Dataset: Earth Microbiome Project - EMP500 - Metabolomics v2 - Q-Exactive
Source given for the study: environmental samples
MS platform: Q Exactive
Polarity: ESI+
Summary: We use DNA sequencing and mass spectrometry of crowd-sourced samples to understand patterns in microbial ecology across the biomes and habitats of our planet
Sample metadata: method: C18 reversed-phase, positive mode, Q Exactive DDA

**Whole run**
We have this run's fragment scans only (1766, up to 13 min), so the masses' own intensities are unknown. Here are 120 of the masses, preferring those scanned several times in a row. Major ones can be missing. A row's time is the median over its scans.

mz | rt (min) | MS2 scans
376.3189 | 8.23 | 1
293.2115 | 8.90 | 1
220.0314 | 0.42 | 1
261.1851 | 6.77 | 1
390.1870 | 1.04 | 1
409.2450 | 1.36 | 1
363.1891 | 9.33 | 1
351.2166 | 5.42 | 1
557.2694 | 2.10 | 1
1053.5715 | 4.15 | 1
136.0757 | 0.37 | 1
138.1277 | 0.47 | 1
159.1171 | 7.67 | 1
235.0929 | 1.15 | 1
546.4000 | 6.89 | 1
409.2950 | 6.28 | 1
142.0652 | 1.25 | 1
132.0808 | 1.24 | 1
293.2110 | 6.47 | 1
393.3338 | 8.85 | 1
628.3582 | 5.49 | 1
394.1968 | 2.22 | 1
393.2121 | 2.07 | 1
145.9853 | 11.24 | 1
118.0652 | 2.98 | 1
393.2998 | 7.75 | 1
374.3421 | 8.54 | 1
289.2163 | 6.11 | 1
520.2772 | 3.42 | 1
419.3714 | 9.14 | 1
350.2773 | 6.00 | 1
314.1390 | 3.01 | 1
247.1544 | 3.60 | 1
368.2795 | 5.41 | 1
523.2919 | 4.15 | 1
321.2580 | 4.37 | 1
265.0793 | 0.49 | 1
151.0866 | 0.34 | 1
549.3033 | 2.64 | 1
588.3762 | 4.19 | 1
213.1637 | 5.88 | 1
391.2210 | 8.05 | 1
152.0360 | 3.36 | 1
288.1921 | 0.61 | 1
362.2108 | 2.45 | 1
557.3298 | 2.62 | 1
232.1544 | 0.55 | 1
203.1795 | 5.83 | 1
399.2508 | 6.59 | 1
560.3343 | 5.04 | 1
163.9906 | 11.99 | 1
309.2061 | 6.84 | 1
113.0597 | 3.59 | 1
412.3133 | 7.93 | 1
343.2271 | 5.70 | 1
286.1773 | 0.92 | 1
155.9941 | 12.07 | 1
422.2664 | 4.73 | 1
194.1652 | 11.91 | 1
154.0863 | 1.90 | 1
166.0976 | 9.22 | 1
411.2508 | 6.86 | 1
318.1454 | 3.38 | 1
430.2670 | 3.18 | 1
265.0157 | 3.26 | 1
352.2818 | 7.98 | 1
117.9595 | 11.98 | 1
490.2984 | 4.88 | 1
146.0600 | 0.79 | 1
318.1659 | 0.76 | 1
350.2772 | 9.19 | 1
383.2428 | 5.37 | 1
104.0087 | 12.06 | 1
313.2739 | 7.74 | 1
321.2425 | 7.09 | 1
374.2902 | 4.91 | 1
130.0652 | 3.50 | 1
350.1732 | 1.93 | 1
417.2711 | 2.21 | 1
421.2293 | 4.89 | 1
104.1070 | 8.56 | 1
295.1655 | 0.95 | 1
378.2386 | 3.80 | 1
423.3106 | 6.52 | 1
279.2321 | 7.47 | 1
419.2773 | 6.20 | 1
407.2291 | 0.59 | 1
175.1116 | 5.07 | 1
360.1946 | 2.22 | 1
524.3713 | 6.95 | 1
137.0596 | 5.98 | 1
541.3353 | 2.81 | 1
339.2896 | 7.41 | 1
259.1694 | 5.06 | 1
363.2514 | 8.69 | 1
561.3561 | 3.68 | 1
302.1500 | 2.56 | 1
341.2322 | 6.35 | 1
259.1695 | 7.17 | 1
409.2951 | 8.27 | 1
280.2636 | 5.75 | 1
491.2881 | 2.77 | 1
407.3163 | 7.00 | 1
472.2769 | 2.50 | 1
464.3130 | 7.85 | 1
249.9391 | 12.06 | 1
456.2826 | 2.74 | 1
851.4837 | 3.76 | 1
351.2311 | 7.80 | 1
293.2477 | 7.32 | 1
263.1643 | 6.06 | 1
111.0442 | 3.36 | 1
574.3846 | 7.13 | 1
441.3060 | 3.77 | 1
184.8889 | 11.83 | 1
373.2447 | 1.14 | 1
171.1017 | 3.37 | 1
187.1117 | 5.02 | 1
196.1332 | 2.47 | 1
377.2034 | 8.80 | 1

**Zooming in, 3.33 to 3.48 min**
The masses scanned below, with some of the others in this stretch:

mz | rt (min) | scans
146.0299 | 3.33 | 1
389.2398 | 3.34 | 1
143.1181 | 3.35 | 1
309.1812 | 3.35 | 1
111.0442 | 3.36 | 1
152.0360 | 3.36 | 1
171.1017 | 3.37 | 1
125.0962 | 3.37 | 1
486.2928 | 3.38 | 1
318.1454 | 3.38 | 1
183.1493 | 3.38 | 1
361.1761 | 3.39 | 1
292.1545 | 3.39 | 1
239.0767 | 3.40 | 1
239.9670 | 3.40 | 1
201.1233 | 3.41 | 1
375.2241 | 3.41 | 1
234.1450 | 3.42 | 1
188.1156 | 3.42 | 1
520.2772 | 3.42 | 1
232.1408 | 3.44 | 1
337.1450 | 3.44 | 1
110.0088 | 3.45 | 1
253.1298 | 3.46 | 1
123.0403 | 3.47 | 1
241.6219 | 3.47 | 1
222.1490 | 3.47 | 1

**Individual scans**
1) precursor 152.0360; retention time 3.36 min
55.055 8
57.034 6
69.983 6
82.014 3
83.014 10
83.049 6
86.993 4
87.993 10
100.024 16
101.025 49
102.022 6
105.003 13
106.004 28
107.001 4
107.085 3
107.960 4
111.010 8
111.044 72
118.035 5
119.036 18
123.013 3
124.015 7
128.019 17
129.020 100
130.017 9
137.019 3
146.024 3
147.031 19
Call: Small ions: 57.034 C3H5O+. Formula: undetermined. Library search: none.

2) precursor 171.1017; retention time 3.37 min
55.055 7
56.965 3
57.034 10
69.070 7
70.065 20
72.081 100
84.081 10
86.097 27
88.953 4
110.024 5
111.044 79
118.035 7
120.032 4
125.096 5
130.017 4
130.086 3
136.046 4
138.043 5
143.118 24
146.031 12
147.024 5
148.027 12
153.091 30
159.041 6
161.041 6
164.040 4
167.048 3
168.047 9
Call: Mass differences fit H2O to 153.091. Small ions: 153.091 C9H13O2+, 111.044 C6H7O2+, 69.070 C5H9+, 57.034 C3H5O+, 55.055 C4H7+. Formula: undetermined. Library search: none.

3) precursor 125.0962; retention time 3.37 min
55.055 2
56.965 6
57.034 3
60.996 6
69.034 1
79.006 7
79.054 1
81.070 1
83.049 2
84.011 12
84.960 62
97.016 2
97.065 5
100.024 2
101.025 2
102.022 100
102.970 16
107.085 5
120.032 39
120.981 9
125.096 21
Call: Composition C8H13O+; not identified further. Some main peaks are unassigned, so the spectrum may be mixed.

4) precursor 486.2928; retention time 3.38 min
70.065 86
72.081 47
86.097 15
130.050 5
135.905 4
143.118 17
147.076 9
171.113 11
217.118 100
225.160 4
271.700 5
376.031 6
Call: [M+H]+ of C22H39N5O7; a weak lead is CC(N)C(=O)N1CCCC1C(=O)NC(C(=O)NC(C(=O)NC(C(=O)O)C(C)C)C(C)C)C(C)O or something close to it. Estimated probability 0.50.
Annotated peaks:
- 225.160 C12H21N2O2+
- 217.118 C9H17N2O4+
- 171.113 C8H15N2O2+
- 147.076 C5H11N2O3+
- 143.118 C7H15N2O+
- 130.050 C5H8NO3+
- 86.097 C5H12N+
- 72.081 C4H10N+
- 70.065 C4H8N+

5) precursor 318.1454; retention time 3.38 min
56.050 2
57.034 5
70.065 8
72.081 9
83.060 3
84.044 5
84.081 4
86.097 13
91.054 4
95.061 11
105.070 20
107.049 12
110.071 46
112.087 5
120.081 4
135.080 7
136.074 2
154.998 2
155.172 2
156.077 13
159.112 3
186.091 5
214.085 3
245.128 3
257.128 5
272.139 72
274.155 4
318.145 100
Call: Likely formula C16H19N3O4 ([M+H]+, ion C16H20N3O4+). Estimated probability 0.80. Class: Carboxylic acids and derivatives.
Annotated peaks:
- 318.145 precursor
- 274.155 C15H20N3O2+ loss of CO2
- 272.139 C15H18N3O2+ loss of CH2O2
- 257.128 C15H17N2O2+ loss of CH3NO2
- 245.128 C14H17N2O2+ loss of C2H3NO2
- 186.091 C12H12NO+ loss of C4H8N2O3
- 159.112 C7H15N2O2+ loss of C9H5NO2
- 156.077 C6H10N3O2+ loss of C10H10O2
- 135.080 C9H11O+ loss of C7H9N3O3
- 120.081 C8H10N+ loss of C8H10N2O4
- 112.087 C5H10N3+
- 110.071 C5H8N3+
- 107.049 C7H7O+
- 105.070 C8H9+
- 95.061 C5H7N2+
- 91.054 C7H7+
- 86.097 C5H12N+
- 84.081 C5H10N+
- 84.044 C4H6NO+
- 72.081 C4H10N+
- 70.065 C4H8N+
- 57.034 C3H5O+
Chance of each structure for C16H19N3O4 [M+H]+:
- CCc1ccc(OCC(=O)NC(Cc2cnc[nH]2)C(=O)O)cc1 (in silico) 0.06
- COc1ccc(CCC(=O)NC(Cc2cnc[nH]2)C(=O)O)cc1 0.05
- O=C(CCCOc1ccccc1)NC(Cc1cnc[nH]1)C(=O)O (in silico) 0.05
- not listed 0.84

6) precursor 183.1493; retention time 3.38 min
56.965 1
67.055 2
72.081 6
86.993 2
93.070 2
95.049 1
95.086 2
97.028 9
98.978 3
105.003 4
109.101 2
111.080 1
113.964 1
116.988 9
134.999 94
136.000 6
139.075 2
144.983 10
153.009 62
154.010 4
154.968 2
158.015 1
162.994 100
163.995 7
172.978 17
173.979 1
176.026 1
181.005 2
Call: Composition C10H19N2O+; not identified further. A better scan would help confirm this. Some main peaks are unassigned, so the spectrum may be mixed.

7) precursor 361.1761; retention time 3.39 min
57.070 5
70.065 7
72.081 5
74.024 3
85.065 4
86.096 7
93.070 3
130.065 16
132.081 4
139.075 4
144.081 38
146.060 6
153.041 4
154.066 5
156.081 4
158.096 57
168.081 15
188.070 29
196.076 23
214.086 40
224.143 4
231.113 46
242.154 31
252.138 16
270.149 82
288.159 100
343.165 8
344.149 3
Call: Likely formula C19H24N2O5 ([M+H]+, ion C19H25N2O5+). Estimated probability 0.98. Class: Carboxylic acids and derivatives.
Annotated peaks:
- 343.165 C19H23N2O4+ loss of H2O
- 288.159 C17H22NO3+ loss of C2H3NO2
- 270.149 C17H20NO2+ loss of C2H5NO3
- 252.138 C17H18NO+ loss of C2H7NO4
- 242.154 C16H20NO+ loss of C3H5NO4
- 231.113 C13H15N2O2+ loss of C6H10O3
- 214.086 C13H12NO2+ loss of C6H13NO3
- 196.076 C13H10NO+ loss of C6H15NO4
- 188.070 C11H10NO2+ loss of C8H15NO3
- 168.081 C12H10N+ loss of C7H15NO5
- 158.096 C11H12N+
- 156.081 C11H10N+
- 154.066 C11H8N+
- 146.060 C9H8NO+
- 144.081 C10H10N+
- 139.075 C8H11O2+
- 130.065 C9H8N+
- 86.096 C5H12N+
- 85.065 C5H9O+
- 72.081 C4H10N+
- 70.065 C4H8N+
- 57.070 C4H9+
Chance of each structure for C19H24N2O5 [M+H]+:
- O=C(O)C(O)CCCCCC1NC(C(=O)O)Cc2c1[nH]c1ccccc21 (in silico) 0.10
- not listed 0.90

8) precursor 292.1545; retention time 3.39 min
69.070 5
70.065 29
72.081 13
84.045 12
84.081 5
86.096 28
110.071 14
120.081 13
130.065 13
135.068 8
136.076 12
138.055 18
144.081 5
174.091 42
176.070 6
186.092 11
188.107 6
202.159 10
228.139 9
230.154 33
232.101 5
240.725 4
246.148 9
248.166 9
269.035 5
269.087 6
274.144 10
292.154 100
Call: Likely formula C16H21NO4 ([M+H]+, ion C16H22NO4+). Estimated probability 0.70.
Annotated peaks:
- 292.154 precursor
- 274.144 C16H20NO3+ loss of H2O
- 246.148 C15H20NO2+ loss of CH2O2
- 230.154 C15H20NO+ loss of CH2O3
- 228.139 C15H18NO+ loss of CH2O2 + H2O
- 202.159 C14H20N+ loss of C2H2O4
- 188.107 C12H14NO+ loss of C4H8O3
- 186.092 C12H12NO+ loss of C4H10O3
- 176.070 C10H10NO2+ loss of C6H12O2
- 174.091 C11H12NO+ loss of C5H10O3
- 144.081 C10H10N+ loss of C6H12O4
- 138.055 C7H8NO2+ loss of C9H14O2
- 136.076 C8H10NO+ loss of C8H12O3
- 135.068 C8H9NO+•
- 130.065 C9H8N+ loss of C7H14O4
- 120.081 C8H10N+ loss of C8H12O4
- 86.096 C5H12N+
- 84.081 C5H10N+
- 84.045 C4H6NO+
- 72.081 C4H10N+
- 70.065 C4H8N+
- 69.070 C5H9+

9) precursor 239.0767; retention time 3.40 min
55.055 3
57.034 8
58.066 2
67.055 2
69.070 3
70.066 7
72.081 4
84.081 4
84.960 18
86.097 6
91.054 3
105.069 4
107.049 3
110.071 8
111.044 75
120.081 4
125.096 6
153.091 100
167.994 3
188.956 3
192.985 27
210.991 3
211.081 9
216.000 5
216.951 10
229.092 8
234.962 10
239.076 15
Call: Small ions: 110.071 C5H8N3+, 70.066 C4H8N+, 57.034 C3H5O+. Tentative formulas, best first: C9H19O3S2+, score 0.41. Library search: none.

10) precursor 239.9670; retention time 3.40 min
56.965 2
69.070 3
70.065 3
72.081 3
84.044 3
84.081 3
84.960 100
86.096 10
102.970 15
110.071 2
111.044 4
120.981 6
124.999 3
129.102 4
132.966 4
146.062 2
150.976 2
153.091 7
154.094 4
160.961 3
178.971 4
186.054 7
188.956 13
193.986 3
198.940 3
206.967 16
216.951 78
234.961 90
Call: Reads as inorganic or metal-containing ion. Estimated probability 0.80.

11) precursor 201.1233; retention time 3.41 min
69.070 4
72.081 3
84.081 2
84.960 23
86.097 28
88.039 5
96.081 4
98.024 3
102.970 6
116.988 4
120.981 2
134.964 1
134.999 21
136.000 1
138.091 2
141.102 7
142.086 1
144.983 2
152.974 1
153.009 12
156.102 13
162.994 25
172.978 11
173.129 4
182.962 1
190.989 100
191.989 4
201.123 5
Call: Composition C9H17N2O3+; not identified further. A better scan would help confirm this. Some main peaks are unassigned, so the spectrum may be mixed.

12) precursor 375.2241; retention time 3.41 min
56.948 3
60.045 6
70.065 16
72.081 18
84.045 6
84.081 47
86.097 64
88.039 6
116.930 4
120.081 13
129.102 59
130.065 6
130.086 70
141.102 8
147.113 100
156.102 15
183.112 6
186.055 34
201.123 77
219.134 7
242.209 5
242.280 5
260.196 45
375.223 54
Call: [M+H]+ of C16H30N4O6; a weak lead is aspartylisoleucyllysine, CCC(C)C(NC(=O)C(N)CC(=O)O)C(=O)NC(CCCCN)C(=O)O or something close to it. Estimated probability 0.52. Class: Polypeptides.
Annotated peaks:
- 375.223 precursor
- 260.196 C12H26N3O3+ loss of C4H5NO3
- 219.134 C9H19N2O4+ loss of C7H12N2O2
- 201.123 C9H17N2O3+ loss of C7H14N2O3
- 186.055 C11H8NO2+
- 183.112 C9H15N2O2+ loss of C7H16N2O4
- 156.102 C8H14NO2+
- 147.113 C6H15N2O2+
- 141.102 C7H13N2O+
- 130.086 C6H12NO2+
- 130.065 C9H8N+
- 129.102 C6H13N2O+
- 120.081 C8H10N+
- 88.039 C3H6NO2+
- 86.097 C5H12N+
- 84.081 C5H10N+
- 84.045 C4H6NO+
- 72.081 C4H10N+
- 70.065 C4H8N+
- 60.045 C2H6NO+
Chance of each structure for C16H30N4O6 [M+H]+:
- aspartylisoleucyllysine, CCC(C)C(NC(=O)C(N)CC(=O)O)C(=O)NC(CCCCN)C(=O)O 0.06
- aspartylleucyllysine, CC(C)CC(NC(=O)C(N)CC(=O)O)C(=O)NC(CCCCN)C(=O)O 0.04
- not listed 0.90

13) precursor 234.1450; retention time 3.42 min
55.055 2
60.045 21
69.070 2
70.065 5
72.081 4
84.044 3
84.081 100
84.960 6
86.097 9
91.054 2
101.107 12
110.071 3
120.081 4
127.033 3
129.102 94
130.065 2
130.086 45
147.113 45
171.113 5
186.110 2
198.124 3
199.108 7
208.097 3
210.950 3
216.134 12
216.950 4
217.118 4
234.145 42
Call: Likely formula C9H19N3O4 ([M+H]+, ion C9H20N3O4+). Estimated probability 0.98. Class: Carboxylic acids and derivatives.
Annotated peaks:
- 234.145 precursor
- 216.134 C9H18N3O3+ loss of H2O
- 199.108 C9H15N2O3+ loss of H2O + NH3
- 171.113 C8H15N2O2+ loss of CH5NO2
- 147.113 C6H15N2O2+ loss of C3H5NO2
- 130.086 C6H12NO2+ loss of C3H8N2O2
- 129.102 C6H13N2O+ loss of C3H7NO3
- 101.107 C5H13N2+ loss of C4H7NO4
- 86.097 C5H12N+ loss of C4H8N2O4
- 84.081 C5H10N+ loss of C4H10N2O4
- 70.065 C4H8N+ loss of C5H12N2O4
- 60.045 C2H6NO+ loss of C7H14N2O3
Chance of each structure for C9H19N3O4 [M+H]+:
- Seryl-lysine, NCCCCC(NC(=O)C(N)CO)C(=O)O 0.60
- not listed 0.40

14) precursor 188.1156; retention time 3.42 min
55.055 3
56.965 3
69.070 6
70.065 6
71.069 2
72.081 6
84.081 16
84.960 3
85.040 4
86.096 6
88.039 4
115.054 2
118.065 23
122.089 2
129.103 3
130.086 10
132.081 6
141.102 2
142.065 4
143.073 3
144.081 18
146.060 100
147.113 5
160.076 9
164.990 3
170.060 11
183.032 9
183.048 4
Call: Small ions: 147.113 C6H15N2O2+, 130.086 C6H12NO2+, 86.096 C5H12N+, 84.081 C5H10N+, 72.081 C4H10N+, 70.065 C4H8N+, 69.070 C5H9+. Formula: undetermined. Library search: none.

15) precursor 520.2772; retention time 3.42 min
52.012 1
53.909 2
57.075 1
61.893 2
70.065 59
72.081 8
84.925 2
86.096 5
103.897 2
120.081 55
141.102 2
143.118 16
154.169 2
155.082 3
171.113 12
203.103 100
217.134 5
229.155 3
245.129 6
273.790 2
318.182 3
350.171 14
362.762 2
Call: Likely formula C25H37N5O7 ([M+H]+, ion C25H38N5O7+). Estimated probability 1.00. Class: Polypeptides.
Annotated peaks:
- 350.171 C17H24N3O5+ loss of C8H14N2O2
- 245.129 C14H17N2O2+
- 217.134 C13H17N2O+
- 203.103 C8H15N2O4+
- 171.113 C8H15N2O2+
- 143.118 C7H15N2O+
- 120.081 C8H10N+
- 86.096 C5H12N+
- 72.081 C4H10N+
- 70.065 C4H8N+
Chance of each structure for C25H37N5O7 [M+H]+:
- CC(N)C(=O)NC(C(=O)NC(Cc1ccccc1)C(=O)N1CCCC1C(=O)NC(CO)C(=O)O)C(C)C (in silico) 0.14
- not listed 0.86

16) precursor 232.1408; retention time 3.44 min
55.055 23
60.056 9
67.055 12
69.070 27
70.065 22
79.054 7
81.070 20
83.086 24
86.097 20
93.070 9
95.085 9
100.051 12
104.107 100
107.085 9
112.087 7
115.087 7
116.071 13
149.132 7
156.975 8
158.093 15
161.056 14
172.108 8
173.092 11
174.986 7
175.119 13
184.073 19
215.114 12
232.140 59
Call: [M+H]+ of C8H17N5O3; a weak lead is Gly-Arg, N=C(N)NCCCC(NC(=O)CN)C(=O)O or something close to it. Estimated probability 0.57. Class: Carboxylic acids and derivatives. A better scan would help confirm this.
Annotated peaks:
- 232.140 precursor
- 215.114 C8H15N4O3+ loss of NH3
- 175.119 C6H15N4O2+ loss of C2H3NO
- 173.092 C7H13N2O3+ loss of CH5N3
- 172.108 C7H14N3O2+ loss of CH4N2O
- 158.093 C6H12N3O2+ loss of C2H6N2O
- 116.071 C5H10NO2+ loss of C3H8N4O
- 115.087 C5H11N2O+ loss of C3H7N3O2
- 112.087 C5H10N3+ loss of C3H8N2O3
- 104.107 C5H14NO+ loss of C3H4N4O2
- 100.051 C3H6N3O+ loss of C5H12N2O2
- 86.097 C5H12N+ loss of C3H6N4O3
- 70.065 C4H8N+ loss of C4H10N4O3
- 69.070 C5H9+ loss of C3H9N5O3
- 67.055 C5H7+ loss of C3H11N5O3
- 55.055 C4H7+ loss of C4H11N5O3

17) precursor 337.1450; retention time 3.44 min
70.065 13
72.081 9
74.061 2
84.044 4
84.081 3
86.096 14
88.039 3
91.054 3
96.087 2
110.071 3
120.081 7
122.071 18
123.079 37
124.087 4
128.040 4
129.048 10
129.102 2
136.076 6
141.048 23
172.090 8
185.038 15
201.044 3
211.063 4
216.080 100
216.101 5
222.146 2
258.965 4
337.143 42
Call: Small ions: 136.076 C8H10NO+, 122.071 C6H8N3+, 120.081 C8H10N+, 86.096 C5H12N+, 72.081 C4H10N+, 70.065 C4H8N+. Formula: undetermined. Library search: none.

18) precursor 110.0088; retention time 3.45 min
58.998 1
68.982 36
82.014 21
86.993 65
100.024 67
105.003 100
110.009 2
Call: Likely magnesium adduct ion: MgC3H4NO2+. Estimated probability 0.97.

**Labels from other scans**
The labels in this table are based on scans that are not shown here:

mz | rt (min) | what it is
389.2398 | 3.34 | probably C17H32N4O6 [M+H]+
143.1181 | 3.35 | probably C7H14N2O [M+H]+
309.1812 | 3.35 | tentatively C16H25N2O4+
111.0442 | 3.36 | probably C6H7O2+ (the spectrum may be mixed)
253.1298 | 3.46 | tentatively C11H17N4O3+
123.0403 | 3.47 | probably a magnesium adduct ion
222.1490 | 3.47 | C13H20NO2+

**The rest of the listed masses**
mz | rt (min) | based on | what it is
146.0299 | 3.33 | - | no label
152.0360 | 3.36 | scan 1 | no label
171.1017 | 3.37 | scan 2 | no label
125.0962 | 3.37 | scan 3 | probably C8H13O+ (the spectrum may be mixed)
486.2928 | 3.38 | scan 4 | tentatively CC(N)C(=O)N1CCCC1C(=O)NC(C(=O)NC(C(=O)NC(C(=O)O)C(C)C)C(C)C)C(C)O or an isomer, C22H39N5O7 [M+H]+
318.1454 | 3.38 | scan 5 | probably C16H19N3O4 [M+H]+
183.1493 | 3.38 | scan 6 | probably C10H19N2O+ (the spectrum may be mixed)
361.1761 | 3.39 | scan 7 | probably C19H24N2O5 [M+H]+
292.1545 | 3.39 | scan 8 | probably C16H21NO4 [M+H]+
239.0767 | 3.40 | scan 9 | no label
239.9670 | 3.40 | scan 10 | probably an inorganic or metal-containing ion
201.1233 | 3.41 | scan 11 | probably C9H17N2O3+ (the spectrum may be mixed)
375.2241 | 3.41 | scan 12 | tentatively aspartylisoleucyllysine or an isomer, C16H30N4O6 [M+H]+
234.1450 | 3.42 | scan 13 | probably C9H19N3O4 [M+H]+
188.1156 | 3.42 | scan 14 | no label
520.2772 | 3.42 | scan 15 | probably C25H37N5O7 [M+H]+
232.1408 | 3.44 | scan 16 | tentatively Gly-Arg or an isomer, C8H17N5O3 [M+H]+
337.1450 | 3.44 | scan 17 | no label
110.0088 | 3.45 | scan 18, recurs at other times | probably a magnesium adduct ion (perhaps background, or a peak's tail)
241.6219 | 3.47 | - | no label